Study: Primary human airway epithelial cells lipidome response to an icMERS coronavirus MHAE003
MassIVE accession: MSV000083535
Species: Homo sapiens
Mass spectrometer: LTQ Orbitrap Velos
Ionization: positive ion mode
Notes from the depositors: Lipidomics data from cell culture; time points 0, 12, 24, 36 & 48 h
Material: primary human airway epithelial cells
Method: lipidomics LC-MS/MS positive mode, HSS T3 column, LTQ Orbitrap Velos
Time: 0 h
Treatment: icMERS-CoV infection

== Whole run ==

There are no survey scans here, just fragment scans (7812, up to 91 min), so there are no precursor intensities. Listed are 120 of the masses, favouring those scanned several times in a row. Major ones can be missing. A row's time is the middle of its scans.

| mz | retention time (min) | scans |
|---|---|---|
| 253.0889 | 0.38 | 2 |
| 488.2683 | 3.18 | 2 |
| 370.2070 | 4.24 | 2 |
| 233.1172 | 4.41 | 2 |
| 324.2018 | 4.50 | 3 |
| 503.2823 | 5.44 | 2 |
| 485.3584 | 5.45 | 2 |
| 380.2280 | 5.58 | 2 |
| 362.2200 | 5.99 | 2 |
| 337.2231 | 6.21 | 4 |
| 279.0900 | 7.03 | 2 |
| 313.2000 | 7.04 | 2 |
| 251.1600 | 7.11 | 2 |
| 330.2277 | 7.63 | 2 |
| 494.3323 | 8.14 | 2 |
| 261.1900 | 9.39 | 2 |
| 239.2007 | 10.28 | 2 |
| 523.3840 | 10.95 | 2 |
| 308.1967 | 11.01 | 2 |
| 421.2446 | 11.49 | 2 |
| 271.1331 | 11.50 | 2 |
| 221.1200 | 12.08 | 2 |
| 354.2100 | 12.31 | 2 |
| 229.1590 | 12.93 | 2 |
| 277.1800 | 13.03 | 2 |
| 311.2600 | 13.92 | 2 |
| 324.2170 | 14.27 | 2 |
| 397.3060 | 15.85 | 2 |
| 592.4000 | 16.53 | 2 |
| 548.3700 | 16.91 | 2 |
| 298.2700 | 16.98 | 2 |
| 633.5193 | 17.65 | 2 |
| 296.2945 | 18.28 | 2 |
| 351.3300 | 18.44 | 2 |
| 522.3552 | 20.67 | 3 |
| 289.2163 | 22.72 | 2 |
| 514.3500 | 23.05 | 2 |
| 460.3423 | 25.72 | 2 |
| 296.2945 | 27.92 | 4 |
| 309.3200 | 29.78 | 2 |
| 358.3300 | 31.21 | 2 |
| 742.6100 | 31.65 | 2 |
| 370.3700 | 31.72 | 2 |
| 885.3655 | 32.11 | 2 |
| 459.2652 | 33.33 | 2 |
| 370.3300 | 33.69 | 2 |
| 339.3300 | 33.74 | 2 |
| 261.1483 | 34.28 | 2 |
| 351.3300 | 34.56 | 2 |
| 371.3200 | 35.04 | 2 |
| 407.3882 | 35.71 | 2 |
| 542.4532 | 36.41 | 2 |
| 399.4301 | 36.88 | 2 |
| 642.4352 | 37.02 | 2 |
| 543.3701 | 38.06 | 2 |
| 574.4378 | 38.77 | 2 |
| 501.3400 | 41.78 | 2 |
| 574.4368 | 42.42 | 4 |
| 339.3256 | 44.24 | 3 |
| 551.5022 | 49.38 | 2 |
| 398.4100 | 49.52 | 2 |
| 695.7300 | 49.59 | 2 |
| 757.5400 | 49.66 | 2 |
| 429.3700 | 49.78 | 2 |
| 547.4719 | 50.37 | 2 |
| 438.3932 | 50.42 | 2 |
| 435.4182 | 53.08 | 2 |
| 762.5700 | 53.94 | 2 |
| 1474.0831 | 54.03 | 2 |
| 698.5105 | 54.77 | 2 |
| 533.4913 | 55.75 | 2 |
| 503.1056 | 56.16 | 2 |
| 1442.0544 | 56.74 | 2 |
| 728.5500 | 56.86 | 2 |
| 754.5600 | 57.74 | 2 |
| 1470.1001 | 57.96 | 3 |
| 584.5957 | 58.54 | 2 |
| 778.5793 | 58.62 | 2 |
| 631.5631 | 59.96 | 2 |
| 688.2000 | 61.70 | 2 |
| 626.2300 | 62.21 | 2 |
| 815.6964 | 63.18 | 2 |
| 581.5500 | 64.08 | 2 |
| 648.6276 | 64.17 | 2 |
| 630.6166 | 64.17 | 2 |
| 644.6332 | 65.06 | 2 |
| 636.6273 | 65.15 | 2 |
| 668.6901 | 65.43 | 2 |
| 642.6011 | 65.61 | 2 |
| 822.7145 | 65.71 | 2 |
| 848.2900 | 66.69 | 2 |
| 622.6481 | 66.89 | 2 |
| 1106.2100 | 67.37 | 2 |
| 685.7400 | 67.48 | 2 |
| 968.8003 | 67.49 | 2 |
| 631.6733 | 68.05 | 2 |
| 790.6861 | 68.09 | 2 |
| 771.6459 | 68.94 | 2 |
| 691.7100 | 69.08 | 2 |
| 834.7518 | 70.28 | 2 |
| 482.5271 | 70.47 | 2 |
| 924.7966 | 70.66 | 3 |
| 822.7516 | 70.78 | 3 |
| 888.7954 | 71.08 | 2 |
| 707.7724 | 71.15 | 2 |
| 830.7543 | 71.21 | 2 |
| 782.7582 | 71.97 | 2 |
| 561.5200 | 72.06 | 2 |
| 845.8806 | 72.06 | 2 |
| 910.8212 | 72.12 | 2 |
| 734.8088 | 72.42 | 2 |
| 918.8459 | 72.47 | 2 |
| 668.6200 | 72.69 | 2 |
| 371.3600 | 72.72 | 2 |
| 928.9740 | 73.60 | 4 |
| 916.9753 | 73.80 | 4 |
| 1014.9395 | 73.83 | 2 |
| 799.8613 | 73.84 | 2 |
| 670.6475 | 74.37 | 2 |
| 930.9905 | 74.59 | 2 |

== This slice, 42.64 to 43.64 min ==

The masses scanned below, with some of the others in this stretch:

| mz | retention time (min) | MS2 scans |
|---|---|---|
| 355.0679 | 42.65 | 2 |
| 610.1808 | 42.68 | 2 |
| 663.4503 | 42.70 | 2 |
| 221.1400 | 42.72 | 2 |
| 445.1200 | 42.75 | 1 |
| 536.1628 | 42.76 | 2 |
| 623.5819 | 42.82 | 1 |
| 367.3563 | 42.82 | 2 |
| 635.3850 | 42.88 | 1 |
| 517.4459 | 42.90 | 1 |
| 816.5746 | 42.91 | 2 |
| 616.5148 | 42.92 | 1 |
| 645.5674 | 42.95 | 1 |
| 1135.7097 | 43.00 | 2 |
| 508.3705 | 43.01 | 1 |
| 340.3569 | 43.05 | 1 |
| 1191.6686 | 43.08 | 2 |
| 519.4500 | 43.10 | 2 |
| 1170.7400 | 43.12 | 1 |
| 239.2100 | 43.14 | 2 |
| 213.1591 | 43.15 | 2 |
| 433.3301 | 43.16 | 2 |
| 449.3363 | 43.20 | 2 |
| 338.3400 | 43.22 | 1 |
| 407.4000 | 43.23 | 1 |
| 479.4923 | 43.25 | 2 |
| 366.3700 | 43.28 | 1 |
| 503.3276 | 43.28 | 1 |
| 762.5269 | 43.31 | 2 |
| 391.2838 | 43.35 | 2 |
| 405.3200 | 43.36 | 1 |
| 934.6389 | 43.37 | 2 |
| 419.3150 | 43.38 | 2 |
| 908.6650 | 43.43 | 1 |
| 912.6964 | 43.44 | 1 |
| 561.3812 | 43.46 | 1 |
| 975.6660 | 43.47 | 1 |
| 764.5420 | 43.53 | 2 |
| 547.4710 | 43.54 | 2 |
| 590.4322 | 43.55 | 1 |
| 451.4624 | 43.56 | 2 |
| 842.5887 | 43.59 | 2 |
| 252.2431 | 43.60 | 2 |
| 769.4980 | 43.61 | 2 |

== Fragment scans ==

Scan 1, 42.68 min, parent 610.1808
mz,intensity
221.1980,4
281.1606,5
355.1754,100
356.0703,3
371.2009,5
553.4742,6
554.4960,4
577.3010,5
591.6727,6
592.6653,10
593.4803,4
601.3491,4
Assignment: Likely siloxane background ion. This scan alone may not settle the call. Confidence 0.93.

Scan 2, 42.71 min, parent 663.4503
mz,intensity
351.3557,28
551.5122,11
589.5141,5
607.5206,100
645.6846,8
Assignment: Best ion formula, uncertain: C42H64O4P+. This scan alone may not settle the call. Much of the strong signal is not assigned to this ion.

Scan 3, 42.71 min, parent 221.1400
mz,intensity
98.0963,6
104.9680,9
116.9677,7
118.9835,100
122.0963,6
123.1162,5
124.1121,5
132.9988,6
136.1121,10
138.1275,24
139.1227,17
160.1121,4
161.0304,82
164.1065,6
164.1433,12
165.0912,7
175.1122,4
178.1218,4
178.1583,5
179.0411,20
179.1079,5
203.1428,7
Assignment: Low-mass fragments fit 164.1433 C11H18N+, 139.1227 C8H15N2+, 138.1275 C9H16N+, 136.1121 C9H14N+, 124.1121 C8H14N+, 122.0963 C8H12N+, 98.0963 C6H12N+.

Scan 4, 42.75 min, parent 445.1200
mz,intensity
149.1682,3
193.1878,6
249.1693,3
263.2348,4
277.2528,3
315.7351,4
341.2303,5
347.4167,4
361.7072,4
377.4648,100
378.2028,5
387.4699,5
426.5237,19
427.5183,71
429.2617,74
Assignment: Likely siloxane background ion. This scan alone may not settle the call. Confidence 0.90.

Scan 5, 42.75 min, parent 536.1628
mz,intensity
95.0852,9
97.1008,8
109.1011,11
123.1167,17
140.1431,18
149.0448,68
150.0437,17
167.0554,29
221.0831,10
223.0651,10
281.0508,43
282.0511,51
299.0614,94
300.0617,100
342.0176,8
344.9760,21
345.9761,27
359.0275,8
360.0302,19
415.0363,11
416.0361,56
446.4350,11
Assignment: Low-mass fragments fit 140.1431 C9H18N+, 123.1167 C9H15+, 109.1011 C8H13+, 97.1008 C7H13+, 95.0852 C7H11+.

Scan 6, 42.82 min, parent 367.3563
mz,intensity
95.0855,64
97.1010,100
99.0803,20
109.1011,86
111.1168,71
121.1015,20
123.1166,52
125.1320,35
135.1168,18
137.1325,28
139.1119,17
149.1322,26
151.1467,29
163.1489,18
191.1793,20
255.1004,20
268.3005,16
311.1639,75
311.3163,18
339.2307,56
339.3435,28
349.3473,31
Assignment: Ion C24H47O2+, likely [M+H]+ of C24H46O2; structure open. Confidence 0.72.
Peaks:
  m/z 95.0855 C7H11+
  m/z 97.1010 C7H13+
  m/z 99.0803 C6H11O+
  m/z 109.1011 C8H13+
  m/z 111.1168 C8H15+
  m/z 121.1015 C9H13+
  m/z 123.1166 C9H15+
  m/z 125.1320 C9H17+
  m/z 135.1168 C10H15+
  m/z 137.1325 C10H17+
  m/z 139.1119 C9H15O+
  m/z 149.1322 C11H17+
  m/z 163.1489 C12H19+
  m/z 191.1793 C14H23+
  m/z 349.3473 C24H45O+ (loss of H2O)

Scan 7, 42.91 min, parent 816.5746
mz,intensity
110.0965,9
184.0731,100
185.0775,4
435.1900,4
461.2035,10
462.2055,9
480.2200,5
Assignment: Likely the lipid PC 36:3;O2 (C44H82NO10P, [M+H]+). Confidence 0.74.
Peaks:
  m/z 110.0965 C7H12N+
  m/z 184.0731 C5H15NO4P+

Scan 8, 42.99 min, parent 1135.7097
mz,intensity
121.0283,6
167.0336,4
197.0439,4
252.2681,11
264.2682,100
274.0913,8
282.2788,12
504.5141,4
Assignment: Tentatively GM3 d18:1/16:0, CCCCCCCCCCCCCC=CC(O)C(COC1OC(CO)C(OC2OC(CO)C(O)C(OC3(C(=O)O)CC(O)C(NC(C)=O)C(C(O)C(O)CO)O3)C2O)C(O)C1O)NC(=O)CCCCCCCCCCCCCCC or a related isomer (C57H104N2O21, [M+H-H2O]+). Confidence 0.51. Likely class: Sphingolipids.
Chance of each structure for C57H104N2O21 [M+H-H2O]+:
  GM3 d18:1/16:0, CCCCCCCCCCCCCC=CC(O)C(COC1OC(CO)C(OC2OC(CO)C(O)C(OC3(C(=O)O)CC(O)C(NC(C)=O)C(C(O)C(O)CO)O3)C2O)C(O)C1O)NC(=O)CCCCCCCCCCCCCCC 0.30
  something else 0.70
Peaks:
  m/z 121.0283 C7H5O2+
  m/z 167.0336 C8H7O4+
  m/z 252.2681 C17H34N+
  m/z 264.2682 C18H34N+
  m/z 274.0913 C11H16NO7+
  m/z 282.2788 C18H36NO+
  m/z 504.5141 C34H66NO+

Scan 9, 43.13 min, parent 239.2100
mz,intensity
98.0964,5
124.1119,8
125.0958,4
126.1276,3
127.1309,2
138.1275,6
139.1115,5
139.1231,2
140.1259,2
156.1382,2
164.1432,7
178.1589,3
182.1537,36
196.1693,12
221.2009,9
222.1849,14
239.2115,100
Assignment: Composition C14H27N2O+; not identified further. Confidence 0.95.
Peaks:
  m/z 98.0964 C6H12N+
  m/z 124.1119 C8H14N+
  m/z 125.0958 C8H13O+
  m/z 126.1276 C8H16N+
  m/z 138.1275 C9H16N+
  m/z 139.1115 C9H15O+
  m/z 139.1231 C8H15N2+
  m/z 156.1382 C9H18NO+ (loss of C5H9N)
  m/z 164.1432 C11H18N+ (loss of C3H9NO)
  m/z 178.1589 C12H20N+ (loss of C2H7NO)
  m/z 182.1537 C11H20NO+ (loss of C3H7N)
  m/z 196.1693 C12H22NO+ (loss of C2H5N)
  m/z 221.2009 C14H25N2+ (loss of H2O)
  m/z 222.1849 C14H24NO+ (loss of NH3)
  m/z 239.2115 C14H27N2O+ (precursor)

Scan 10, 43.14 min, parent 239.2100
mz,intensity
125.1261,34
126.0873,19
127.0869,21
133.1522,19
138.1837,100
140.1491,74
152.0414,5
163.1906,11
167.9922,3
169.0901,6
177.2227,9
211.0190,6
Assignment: Composition C14H27N2O+; not identified further. This scan alone may not settle the call. Much of the strong signal is not assigned to this ion.

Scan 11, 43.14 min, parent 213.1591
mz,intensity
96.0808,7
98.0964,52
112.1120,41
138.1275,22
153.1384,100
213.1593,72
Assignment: Ion C11H21N2O2+, likely [M+H]+ of C11H20N2O2; structure open. Confidence 0.90.
Peaks:
  m/z 96.0808 C6H10N+
  m/z 98.0964 C6H12N+
  m/z 112.1120 C7H14N+
  m/z 138.1275 C9H16N+ (loss of C2H5NO2)
  m/z 153.1384 C9H17N2+ (loss of C2H4O2)
  m/z 213.1593 C11H21N2O2+ (precursor)

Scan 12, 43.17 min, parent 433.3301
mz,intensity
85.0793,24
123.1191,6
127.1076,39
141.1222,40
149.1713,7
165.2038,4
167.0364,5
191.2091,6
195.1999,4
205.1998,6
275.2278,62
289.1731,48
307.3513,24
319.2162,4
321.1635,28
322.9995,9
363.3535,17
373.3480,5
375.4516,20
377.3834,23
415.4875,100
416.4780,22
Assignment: Best ion formula, uncertain: C27H45O4+. Much of the strong signal is not assigned to this ion.

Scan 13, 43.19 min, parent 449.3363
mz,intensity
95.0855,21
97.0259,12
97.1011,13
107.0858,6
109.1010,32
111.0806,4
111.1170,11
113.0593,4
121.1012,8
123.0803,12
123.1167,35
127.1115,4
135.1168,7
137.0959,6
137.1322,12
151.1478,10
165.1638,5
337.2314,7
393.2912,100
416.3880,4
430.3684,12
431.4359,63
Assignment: Low-mass fragments fit 165.1638 C12H21+, 151.1478 C11H19+, 137.1322 C10H17+, 135.1168 C10H15+, 123.1167 C9H15+, 121.1012 C9H13+, 111.1170 C8H15+, 109.1010 C8H13+, 107.0858 C8H11+, 97.1011 C7H13+, 95.0855 C7H11+.

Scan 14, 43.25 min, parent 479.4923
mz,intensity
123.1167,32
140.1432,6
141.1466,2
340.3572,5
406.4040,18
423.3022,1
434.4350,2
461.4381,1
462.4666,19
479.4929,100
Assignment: Ion C31H63N2O+, likely [M+H]+ of C31H62N2O; structure open. Confidence 0.98.
Chance of each structure for C31H62N2O [M+H]+:
  CCCCCCCCCCCCCCCCCCCCCC(=O)NC1CC(C)(C)NC(C)(C)C1 (in silico) 0.22
  something else 0.78
Peaks:
  m/z 123.1167 C9H15+
  m/z 140.1432 C9H18N+
  m/z 340.3572 C22H46NO+
  m/z 406.4040 C27H52NO+ (loss of C4H11N)
  m/z 434.4350 C29H56NO+ (loss of C2H7N)
  m/z 462.4666 C31H60NO+ (loss of NH3)
  m/z 479.4929 C31H63N2O+ (precursor)

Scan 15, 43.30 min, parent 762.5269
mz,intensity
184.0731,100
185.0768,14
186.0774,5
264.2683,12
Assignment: Ion C40H77NO10P+, likely [M+H]+ of C40H76NO10P; structure open. Confidence 0.97. Likely class: Glycerophospholipids.
Peaks:
  m/z 184.0731 C5H15NO4P+
  m/z 264.2683 C18H34N+

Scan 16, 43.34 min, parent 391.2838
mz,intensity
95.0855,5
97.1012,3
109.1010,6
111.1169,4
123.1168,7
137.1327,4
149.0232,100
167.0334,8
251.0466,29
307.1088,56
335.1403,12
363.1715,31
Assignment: Ion C24H39O4+, likely [M+H]+ of C24H38O4; structure open.

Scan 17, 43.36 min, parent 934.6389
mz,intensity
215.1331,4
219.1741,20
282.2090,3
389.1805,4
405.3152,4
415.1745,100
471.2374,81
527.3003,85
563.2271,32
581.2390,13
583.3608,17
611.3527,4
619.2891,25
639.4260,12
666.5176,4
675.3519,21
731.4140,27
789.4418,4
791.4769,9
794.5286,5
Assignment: Tentatively CC(C)(C)c1cc(CCC(=O)OCC(CO)(COC(=O)CCc2cc(C(C)(C)C)c(O)c(C(C)(C)C)c2)COC(=O)CCc2cc(C(C)(C)C)c(O)c(C(C)(C)C)c2)cc(C(C)(C)C)c1O (C56H84O10, [M+NH4]+). Confidence 0.69.
Chance of each structure for C56H84O10 [M+NH4]+:
  CC(C)(C)c1cc(CCC(=O)OCC(CO)(COC(=O)CCc2cc(C(C)(C)C)c(O)c(C(C)(C)C)c2)COC(=O)CCc2cc(C(C)(C)C)c(O)c(C(C)(C)C)c2)cc(C(C)(C)C)c1O 0.69
  something else 0.31
Peaks:
  m/z 219.1741 C15H23O+
  m/z 405.3152 C29H41O+
  m/z 415.1745 C23H27O7+
  m/z 471.2374 C27H35O7+
  m/z 527.3003 C31H43O7+
  m/z 581.2390 C32H37O10+
  m/z 583.3608 C35H51O7+
  m/z 639.4260 C39H59O7+
  m/z 791.4769 C47H67O10+

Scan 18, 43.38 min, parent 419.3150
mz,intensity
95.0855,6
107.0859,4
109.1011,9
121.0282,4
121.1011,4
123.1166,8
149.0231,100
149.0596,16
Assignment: Ion C26H43O4+, likely [M+H]+ of C26H42O4; structure open. Confidence 0.91. Likely class: Benzene and substituted derivatives.
Peaks:
  m/z 95.0855 C7H11+
  m/z 107.0859 C8H11+
  m/z 109.1011 C8H13+
  m/z 121.1011 C9H13+
  m/z 123.1166 C9H15+
  m/z 149.0231 C8H5O3+
  m/z 149.0596 C9H9O2+

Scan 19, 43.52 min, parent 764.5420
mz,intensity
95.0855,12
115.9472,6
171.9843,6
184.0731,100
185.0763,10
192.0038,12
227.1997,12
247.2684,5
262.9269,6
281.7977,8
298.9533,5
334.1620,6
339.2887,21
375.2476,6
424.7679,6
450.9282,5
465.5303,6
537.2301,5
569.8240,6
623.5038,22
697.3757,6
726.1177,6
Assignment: Tentatively the lipid PS 34:0 (C40H78NO10P, [M+H]+). Confidence 0.65.
Peaks:
  m/z 95.0855 C7H11+
  m/z 184.0731 C5H15NO4P+
  m/z 227.1997 C14H27O2+
  m/z 334.1620 C11H29NO8P+
  m/z 339.2887 C21H39O3+

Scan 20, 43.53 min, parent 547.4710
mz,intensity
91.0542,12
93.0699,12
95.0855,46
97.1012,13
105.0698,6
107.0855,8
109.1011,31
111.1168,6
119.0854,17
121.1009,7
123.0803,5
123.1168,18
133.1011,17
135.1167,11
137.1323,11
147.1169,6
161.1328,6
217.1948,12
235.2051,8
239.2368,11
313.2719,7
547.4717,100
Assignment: Best ion formula, uncertain: C35H63O4+.
Peaks:
  m/z 91.0542 C7H7+
  m/z 93.0699 C7H9+
  m/z 95.0855 C7H11+
  m/z 97.1012 C7H13+
  m/z 105.0698 C8H9+
  m/z 107.0855 C8H11+
  m/z 109.1011 C8H13+
  m/z 111.1168 C8H15+
  m/z 119.0854 C9H11+
  m/z 121.1009 C9H13+
  m/z 123.0803 C8H11O+
  m/z 123.1168 C9H15+
  m/z 133.1011 C10H13+
  m/z 135.1167 C10H15+
  m/z 137.1323 C10H17+
  m/z 147.1169 C11H15+
  m/z 161.1328 C12H17+
  m/z 217.1948 C16H25+
  m/z 235.2051 C16H27O+
  m/z 239.2368 C16H31O+
  m/z 313.2719 C19H37O3+
  m/z 547.4717 C35H63O4+ (precursor)

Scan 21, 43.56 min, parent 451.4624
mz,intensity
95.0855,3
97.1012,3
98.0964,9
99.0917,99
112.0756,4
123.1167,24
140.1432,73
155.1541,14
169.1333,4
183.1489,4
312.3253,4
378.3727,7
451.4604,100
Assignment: Best ion formula, uncertain: C29H59N2O+. Confidence 0.61.
Chance of each structure for C29H58N2O [M+H]+:
  CCCCCCCCCCCCCCCCCCCC(=O)NC1CC(C)(C)NC(C)(C)C1 (in silico) 0.16
  something else 0.84
Peaks:
  m/z 98.0964 C6H12N+
  m/z 99.0917 C5H11N2+
  m/z 123.1167 C9H15+
  m/z 140.1432 C9H18N+
  m/z 155.1541 C9H19N2+
  m/z 169.1333 C9H17N2O+
  m/z 378.3727 C25H48NO+ (loss of C4H11N)
  m/z 451.4604 C29H59N2O+ (precursor)

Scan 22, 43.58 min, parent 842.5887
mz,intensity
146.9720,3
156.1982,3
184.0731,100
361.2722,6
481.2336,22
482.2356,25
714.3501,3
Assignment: Likely the lipid PS 40:3 (C46H84NO10P, [M+H]+). Confidence 0.79.
Peaks:
  m/z 184.0731 C5H15NO4P+
  m/z 361.2722 C23H37O3+

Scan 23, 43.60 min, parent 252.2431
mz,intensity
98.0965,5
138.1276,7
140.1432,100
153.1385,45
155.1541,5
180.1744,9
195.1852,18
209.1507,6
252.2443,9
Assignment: Ion C15H30N3+, likely [M+H]+ of C15H29N3; structure open. Confidence 0.98.
Peaks:
  m/z 98.0965 C6H12N+
  m/z 138.1276 C9H16N+
  m/z 140.1432 C9H18N+
  m/z 153.1385 C9H17N2+ (loss of C6H13N)
  m/z 155.1541 C9H19N2+ (loss of C6H11N)
  m/z 180.1744 C12H22N+ (loss of C3H8N2)
  m/z 195.1852 C12H23N2+ (loss of C3H7N)
  m/z 252.2443 C15H30N3+ (precursor)

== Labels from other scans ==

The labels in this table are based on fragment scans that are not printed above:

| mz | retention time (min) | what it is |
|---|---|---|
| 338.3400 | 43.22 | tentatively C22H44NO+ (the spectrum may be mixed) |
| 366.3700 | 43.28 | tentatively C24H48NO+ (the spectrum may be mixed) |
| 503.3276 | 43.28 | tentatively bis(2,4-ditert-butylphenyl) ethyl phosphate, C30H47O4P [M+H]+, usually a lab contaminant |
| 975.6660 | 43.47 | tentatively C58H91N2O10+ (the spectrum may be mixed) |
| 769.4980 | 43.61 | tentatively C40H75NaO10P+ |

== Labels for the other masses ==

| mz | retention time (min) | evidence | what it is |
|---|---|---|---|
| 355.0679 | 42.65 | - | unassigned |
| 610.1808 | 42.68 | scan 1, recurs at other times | probably a siloxane background ion (perhaps background, or a peak's tail) |
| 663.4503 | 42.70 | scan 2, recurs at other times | tentatively C42H64O4P+ (the spectrum may be mixed) (perhaps background, or a peak's tail) |
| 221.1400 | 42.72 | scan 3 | unassigned |
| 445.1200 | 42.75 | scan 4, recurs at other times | probably a siloxane background ion (perhaps background, or a peak's tail) |
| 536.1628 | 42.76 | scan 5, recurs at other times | unassigned (perhaps background, or a peak's tail) |
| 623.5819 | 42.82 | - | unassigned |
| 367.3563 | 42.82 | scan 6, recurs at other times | probably C24H46O2 [M+H]+ (perhaps background, or a peak's tail) |
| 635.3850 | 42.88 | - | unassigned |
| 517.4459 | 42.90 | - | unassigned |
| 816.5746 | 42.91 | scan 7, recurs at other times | likely PC 36:3;O2, C44H82NO10P [M+H]+ (perhaps background, or a peak's tail) |
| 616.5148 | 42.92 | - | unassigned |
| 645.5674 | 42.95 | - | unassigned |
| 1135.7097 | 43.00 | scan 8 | tentatively GM3 d18:1/16:0 or an isomer, C57H104N2O21 [M+H-H2O]+ |
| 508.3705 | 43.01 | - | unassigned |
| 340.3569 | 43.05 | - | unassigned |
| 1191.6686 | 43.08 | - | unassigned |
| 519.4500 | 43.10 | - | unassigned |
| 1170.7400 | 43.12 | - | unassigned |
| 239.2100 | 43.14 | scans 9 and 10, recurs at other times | C14H27N2O+ (perhaps background, or a peak's tail) |
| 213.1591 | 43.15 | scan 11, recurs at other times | probably C11H20N2O2 [M+H]+ (perhaps background, or a peak's tail) |
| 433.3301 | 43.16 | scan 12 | tentatively C27H45O4+ (the spectrum may be mixed) |
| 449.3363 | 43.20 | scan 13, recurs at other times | unassigned (perhaps background, or a peak's tail) |
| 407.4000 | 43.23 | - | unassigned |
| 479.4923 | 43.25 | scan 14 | probably C31H62N2O [M+H]+ |
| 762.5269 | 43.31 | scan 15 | probably C40H76NO10P [M+H]+ |
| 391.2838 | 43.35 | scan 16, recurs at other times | probably C24H38O4 [M+H]+ (perhaps background, or a peak's tail) |
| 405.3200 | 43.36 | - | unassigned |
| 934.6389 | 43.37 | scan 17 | tentatively CC(C)(C)c1cc(CCC(=O)OCC(CO)(COC(=O)CCc2cc(C(C)(C)C)c(O)c(C(C)(C)C)c2)COC(=O)CCc2cc(C(C)(C)C)c(O)c(C(C)(C)C)c2)cc(C(C)(C)C)c1O, C56H84O10 [M+NH4]+, usually a lab contaminant |
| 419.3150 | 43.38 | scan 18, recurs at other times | probably C26H42O4 [M+H]+ (perhaps background, or a peak's tail) |
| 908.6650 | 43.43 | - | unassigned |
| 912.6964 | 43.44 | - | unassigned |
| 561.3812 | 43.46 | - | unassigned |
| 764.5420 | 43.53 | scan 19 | tentatively PS 34:0, C40H78NO10P [M+H]+ |
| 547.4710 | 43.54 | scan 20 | tentatively C35H63O4+ |
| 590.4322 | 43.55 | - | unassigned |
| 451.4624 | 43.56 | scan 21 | tentatively C29H59N2O+ |
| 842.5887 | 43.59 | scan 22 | likely PS 40:3, C46H84NO10P [M+H]+ |
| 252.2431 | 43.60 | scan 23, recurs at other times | probably C15H29N3 [M+H]+ (perhaps background, or a peak's tail) |